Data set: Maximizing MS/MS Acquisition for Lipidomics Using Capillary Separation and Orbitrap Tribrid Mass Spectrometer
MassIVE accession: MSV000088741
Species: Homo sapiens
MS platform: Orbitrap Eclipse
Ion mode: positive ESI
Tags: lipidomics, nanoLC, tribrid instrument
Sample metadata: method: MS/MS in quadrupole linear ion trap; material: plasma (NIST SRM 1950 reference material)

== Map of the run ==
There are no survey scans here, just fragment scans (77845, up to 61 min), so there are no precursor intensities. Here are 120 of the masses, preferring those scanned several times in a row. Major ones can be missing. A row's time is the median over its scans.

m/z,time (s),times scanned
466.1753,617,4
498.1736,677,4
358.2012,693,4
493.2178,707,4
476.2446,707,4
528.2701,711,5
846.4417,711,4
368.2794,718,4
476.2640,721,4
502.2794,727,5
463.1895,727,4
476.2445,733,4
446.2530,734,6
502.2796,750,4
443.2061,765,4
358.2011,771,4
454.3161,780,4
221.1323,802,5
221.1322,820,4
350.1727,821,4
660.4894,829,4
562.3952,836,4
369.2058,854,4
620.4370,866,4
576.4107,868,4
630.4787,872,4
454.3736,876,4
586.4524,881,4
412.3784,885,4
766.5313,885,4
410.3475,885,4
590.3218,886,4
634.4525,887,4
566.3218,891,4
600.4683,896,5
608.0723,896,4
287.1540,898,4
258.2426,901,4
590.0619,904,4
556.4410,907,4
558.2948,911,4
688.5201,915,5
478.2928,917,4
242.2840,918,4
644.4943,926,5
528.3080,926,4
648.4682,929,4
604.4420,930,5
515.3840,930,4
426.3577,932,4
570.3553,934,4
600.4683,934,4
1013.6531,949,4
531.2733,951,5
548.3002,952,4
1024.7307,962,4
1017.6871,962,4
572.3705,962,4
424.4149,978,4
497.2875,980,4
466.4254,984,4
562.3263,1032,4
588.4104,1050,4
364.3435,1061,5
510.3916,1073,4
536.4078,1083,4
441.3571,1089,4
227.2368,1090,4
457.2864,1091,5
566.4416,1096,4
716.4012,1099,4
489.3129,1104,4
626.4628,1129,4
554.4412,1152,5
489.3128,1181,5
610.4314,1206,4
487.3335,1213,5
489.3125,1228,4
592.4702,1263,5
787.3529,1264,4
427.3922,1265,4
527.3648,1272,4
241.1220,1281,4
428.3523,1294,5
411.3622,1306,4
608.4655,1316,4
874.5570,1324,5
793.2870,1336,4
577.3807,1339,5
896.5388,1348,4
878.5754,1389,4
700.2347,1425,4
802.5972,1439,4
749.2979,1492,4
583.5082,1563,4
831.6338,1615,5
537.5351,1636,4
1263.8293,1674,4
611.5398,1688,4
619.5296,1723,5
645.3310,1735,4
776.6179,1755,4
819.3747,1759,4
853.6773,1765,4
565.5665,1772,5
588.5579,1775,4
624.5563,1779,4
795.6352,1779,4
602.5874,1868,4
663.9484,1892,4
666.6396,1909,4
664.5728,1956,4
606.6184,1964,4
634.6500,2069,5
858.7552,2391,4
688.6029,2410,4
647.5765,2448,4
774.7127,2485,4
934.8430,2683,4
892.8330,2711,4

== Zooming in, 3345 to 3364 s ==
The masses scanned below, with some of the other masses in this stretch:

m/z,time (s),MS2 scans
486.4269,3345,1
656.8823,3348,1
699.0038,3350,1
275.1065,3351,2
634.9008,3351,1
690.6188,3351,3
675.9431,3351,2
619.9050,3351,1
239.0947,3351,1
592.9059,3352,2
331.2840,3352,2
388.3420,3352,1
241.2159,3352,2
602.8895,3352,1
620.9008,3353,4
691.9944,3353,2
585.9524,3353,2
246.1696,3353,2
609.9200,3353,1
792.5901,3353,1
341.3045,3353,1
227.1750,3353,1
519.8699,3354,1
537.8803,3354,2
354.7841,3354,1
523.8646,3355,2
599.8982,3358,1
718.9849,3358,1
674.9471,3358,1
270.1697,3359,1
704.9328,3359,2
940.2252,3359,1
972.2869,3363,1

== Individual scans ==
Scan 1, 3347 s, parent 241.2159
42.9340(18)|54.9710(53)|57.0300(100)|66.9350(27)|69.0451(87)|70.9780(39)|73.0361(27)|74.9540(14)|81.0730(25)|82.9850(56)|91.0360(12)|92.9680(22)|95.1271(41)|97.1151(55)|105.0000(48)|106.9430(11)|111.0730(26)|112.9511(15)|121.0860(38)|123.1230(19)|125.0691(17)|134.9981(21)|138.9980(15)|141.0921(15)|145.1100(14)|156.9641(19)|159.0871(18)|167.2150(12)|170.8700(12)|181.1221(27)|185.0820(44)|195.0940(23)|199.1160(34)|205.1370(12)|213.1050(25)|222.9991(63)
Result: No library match. Formula: undetermined. Precursor loses C2H2O3 to 167.2150.

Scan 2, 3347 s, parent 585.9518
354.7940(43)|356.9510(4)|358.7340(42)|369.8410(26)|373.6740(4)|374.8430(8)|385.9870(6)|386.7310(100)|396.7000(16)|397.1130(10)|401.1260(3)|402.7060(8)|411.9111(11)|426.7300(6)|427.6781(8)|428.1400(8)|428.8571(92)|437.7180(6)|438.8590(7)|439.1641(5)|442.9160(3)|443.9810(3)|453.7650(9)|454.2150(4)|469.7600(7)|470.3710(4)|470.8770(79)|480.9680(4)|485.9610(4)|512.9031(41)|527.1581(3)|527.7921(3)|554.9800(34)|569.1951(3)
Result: Likely inorganic or metal-containing ion. Estimated probability 0.65.

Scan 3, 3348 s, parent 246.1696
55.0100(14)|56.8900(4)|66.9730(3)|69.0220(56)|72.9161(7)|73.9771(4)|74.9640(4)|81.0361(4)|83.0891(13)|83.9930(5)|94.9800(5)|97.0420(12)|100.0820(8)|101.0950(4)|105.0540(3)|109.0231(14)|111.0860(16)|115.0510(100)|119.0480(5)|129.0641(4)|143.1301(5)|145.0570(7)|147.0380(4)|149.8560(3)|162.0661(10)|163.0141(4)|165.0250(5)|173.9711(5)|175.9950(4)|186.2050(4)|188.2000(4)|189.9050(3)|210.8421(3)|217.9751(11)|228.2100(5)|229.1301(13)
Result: Ion formula probably C12H24NO4+. A better scan would help confirm this. Some main peaks are unassigned, so the spectrum may be mixed.

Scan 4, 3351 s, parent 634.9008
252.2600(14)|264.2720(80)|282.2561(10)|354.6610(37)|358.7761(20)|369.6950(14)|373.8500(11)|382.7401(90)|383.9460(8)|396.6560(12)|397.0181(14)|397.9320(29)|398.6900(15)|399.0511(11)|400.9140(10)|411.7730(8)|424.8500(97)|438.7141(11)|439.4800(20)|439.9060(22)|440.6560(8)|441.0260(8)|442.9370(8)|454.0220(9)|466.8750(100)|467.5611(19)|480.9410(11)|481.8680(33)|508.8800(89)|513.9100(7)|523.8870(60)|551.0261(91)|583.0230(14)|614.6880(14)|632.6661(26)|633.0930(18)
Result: Likely inorganic or metal-containing ion. Estimated probability 0.65.

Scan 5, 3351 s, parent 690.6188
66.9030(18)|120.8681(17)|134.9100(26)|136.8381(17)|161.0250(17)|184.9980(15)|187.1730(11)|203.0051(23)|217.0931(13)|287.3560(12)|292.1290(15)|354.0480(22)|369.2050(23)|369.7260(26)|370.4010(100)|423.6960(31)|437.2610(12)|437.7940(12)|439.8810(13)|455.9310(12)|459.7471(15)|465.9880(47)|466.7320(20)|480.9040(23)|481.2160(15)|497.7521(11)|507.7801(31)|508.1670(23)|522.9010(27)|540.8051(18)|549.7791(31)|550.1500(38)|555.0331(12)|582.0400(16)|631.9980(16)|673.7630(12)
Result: Ion formula probably C47H80NO2+. A better scan would help confirm this. Some main peaks are unassigned, so the spectrum may be mixed.

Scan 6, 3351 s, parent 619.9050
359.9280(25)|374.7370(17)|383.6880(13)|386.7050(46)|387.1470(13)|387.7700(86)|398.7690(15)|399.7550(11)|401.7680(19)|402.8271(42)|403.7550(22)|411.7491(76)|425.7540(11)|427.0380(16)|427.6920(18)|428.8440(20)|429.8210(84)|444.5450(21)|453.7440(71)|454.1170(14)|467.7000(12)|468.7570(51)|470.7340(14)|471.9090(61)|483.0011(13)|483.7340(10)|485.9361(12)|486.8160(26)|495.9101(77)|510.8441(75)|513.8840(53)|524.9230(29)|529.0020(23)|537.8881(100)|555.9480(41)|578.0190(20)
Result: Likely inorganic or metal-containing ion. Estimated probability 0.65.

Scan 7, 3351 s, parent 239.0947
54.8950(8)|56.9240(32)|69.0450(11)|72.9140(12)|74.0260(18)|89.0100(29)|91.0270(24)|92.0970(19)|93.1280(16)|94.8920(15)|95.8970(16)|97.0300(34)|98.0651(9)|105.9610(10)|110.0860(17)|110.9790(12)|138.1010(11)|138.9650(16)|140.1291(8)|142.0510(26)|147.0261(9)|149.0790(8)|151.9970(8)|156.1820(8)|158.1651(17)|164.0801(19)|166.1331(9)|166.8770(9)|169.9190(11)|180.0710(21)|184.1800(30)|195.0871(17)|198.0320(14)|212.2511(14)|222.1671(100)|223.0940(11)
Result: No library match. Formula: undetermined.

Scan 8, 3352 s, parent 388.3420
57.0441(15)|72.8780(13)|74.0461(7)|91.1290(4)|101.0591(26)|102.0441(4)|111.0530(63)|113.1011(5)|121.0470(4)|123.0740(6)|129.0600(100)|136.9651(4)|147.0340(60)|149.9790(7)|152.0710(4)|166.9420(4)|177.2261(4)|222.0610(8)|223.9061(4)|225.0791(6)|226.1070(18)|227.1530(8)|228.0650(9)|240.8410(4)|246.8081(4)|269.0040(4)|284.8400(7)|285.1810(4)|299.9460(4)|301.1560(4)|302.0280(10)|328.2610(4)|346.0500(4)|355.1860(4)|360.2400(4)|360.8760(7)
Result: Ion formula probably C22H46NO4+. A better scan would help confirm this. Some main peaks are unassigned, so the spectrum may be mixed.

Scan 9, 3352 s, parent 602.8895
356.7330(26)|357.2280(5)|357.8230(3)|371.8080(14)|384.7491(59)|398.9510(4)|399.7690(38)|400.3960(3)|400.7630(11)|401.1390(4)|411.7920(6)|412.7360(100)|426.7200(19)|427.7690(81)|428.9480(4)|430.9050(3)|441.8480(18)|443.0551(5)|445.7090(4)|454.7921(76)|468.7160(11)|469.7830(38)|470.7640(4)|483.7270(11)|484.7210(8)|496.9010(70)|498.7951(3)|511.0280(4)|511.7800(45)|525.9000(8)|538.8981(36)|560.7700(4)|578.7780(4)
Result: Likely inorganic or metal-containing ion. Estimated probability 0.65.

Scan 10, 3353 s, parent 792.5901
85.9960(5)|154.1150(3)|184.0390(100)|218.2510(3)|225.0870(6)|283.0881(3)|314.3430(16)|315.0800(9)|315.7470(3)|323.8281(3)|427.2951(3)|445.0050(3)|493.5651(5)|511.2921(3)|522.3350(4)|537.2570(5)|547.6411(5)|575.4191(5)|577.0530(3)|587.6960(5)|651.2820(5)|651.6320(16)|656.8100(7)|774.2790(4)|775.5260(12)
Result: A weak lead: PC O-38:6, C46H82NO7P, [M+H]+. Estimated probability 0.64.
Peak assignments: 184.0390: C11H6NO2+; 225.0870: C8H18O5P+; 575.4191: C35H60O4P+

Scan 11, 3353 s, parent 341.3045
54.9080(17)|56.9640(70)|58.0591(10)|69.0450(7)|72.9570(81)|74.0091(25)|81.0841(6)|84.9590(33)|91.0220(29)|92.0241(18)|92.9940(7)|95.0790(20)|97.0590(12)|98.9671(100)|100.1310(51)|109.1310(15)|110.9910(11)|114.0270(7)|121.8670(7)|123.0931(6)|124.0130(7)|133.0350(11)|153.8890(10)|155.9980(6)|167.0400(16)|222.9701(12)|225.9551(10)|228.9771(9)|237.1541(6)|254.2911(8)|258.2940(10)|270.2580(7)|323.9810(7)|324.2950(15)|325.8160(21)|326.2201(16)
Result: Ion formula probably C21H41O3+. A better scan would help confirm this. Some main peaks are unassigned, so the spectrum may be mixed.

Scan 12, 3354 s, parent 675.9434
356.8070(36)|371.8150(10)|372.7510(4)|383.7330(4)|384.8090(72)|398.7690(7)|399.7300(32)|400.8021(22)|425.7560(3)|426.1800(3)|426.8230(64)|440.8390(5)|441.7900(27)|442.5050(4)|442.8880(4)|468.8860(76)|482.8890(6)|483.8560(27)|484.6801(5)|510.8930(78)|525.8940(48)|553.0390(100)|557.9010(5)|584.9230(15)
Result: Likely inorganic or metal-containing ion. Estimated probability 0.65.

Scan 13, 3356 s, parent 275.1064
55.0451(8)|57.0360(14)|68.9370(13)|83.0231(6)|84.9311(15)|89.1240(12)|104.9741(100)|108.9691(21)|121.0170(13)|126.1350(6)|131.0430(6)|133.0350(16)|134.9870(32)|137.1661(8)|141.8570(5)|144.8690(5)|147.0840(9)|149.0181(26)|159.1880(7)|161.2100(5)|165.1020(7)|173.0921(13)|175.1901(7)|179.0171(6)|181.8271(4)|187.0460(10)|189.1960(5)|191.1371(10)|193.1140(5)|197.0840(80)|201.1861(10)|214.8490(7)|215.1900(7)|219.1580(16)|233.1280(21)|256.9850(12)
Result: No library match. Formula: undetermined.

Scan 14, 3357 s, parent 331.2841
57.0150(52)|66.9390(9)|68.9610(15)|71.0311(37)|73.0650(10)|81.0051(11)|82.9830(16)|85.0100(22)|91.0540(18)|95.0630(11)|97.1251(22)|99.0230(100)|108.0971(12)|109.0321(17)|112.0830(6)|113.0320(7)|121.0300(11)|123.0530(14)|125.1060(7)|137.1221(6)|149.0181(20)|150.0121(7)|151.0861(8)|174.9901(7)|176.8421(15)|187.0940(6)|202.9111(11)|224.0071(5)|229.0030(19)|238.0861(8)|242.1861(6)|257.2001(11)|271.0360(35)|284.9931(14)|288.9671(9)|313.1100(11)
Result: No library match. Formula: undetermined.

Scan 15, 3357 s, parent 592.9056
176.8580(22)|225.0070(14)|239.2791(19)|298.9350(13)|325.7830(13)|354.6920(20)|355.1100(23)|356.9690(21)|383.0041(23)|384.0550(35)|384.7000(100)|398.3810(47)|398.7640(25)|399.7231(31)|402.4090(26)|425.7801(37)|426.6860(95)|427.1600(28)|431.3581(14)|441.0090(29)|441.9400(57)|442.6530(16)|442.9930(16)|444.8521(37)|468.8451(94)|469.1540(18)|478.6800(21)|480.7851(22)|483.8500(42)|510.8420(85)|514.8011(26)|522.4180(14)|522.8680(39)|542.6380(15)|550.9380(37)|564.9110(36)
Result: Likely inorganic or metal-containing ion. Estimated probability 0.65.

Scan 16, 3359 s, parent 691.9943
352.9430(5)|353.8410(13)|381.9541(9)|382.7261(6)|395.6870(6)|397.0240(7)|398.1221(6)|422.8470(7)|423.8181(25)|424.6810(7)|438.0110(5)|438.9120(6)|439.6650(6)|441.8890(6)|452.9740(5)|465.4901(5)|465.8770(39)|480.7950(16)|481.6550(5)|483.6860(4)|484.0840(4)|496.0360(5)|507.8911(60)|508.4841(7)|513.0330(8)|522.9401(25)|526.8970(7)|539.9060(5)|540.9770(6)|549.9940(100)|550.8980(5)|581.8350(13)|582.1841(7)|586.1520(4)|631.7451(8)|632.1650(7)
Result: Likely inorganic or metal-containing ion. Estimated probability 0.65.

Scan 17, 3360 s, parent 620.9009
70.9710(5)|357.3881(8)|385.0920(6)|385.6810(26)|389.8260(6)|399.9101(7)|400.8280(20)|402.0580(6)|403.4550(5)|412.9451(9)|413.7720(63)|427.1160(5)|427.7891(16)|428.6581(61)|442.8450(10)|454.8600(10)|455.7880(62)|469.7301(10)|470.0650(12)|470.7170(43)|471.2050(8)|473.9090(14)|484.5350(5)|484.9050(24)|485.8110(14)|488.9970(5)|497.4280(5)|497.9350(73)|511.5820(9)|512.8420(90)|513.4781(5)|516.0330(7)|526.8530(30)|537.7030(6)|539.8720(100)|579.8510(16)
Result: Likely inorganic or metal-containing ion. Estimated probability 0.65.

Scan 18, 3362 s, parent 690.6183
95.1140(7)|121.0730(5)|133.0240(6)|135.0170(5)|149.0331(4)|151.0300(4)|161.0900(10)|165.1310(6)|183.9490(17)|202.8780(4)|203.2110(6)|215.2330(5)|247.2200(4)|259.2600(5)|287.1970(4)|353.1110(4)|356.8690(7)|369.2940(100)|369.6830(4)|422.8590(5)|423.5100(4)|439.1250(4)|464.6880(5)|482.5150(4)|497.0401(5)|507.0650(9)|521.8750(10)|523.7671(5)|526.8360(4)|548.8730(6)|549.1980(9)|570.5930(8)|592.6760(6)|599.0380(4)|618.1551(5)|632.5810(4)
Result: Ion formula probably C47H80NO2+. Some main peaks are unassigned, so the spectrum may be mixed.

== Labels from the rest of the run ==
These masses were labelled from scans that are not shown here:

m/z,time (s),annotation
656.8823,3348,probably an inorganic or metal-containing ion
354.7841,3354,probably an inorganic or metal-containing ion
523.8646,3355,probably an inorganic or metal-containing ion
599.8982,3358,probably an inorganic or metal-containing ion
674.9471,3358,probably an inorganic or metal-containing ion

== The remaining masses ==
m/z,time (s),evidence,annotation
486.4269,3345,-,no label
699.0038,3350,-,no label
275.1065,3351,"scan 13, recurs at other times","no label (perhaps background, or a peak's tail)"
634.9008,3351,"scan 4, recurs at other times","probably an inorganic or metal-containing ion (perhaps background, or a peak's tail)"
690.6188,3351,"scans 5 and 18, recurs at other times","tentatively C47H80NO2+ (the spectrum may be mixed) (perhaps background, or a peak's tail)"
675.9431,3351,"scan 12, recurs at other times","probably an inorganic or metal-containing ion (perhaps background, or a peak's tail)"
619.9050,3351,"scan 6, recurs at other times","probably an inorganic or metal-containing ion (perhaps background, or a peak's tail)"
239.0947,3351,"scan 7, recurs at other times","no label (perhaps background, or a peak's tail)"
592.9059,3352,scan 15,probably an inorganic or metal-containing ion
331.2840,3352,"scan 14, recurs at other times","no label (perhaps background, or a peak's tail)"
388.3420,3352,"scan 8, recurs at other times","tentatively C22H46NO4+ (the spectrum may be mixed) (perhaps background, or a peak's tail)"
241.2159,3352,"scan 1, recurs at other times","no label (perhaps background, or a peak's tail)"
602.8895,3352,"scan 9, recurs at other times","probably an inorganic or metal-containing ion (perhaps background, or a peak's tail)"
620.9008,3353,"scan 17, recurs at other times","probably an inorganic or metal-containing ion (perhaps background, or a peak's tail)"
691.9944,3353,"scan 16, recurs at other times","probably an inorganic or metal-containing ion (perhaps background, or a peak's tail)"
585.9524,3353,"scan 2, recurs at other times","probably an inorganic or metal-containing ion (perhaps background, or a peak's tail)"
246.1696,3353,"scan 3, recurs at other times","tentatively C12H24NO4+ (the spectrum may be mixed) (perhaps background, or a peak's tail)"
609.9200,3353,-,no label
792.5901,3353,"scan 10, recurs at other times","tentatively PC O-38:6, C46H82NO7P [M+H]+ (perhaps background, or a peak's tail)"
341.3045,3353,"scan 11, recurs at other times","tentatively C21H41O3+ (the spectrum may be mixed) (perhaps background, or a peak's tail)"
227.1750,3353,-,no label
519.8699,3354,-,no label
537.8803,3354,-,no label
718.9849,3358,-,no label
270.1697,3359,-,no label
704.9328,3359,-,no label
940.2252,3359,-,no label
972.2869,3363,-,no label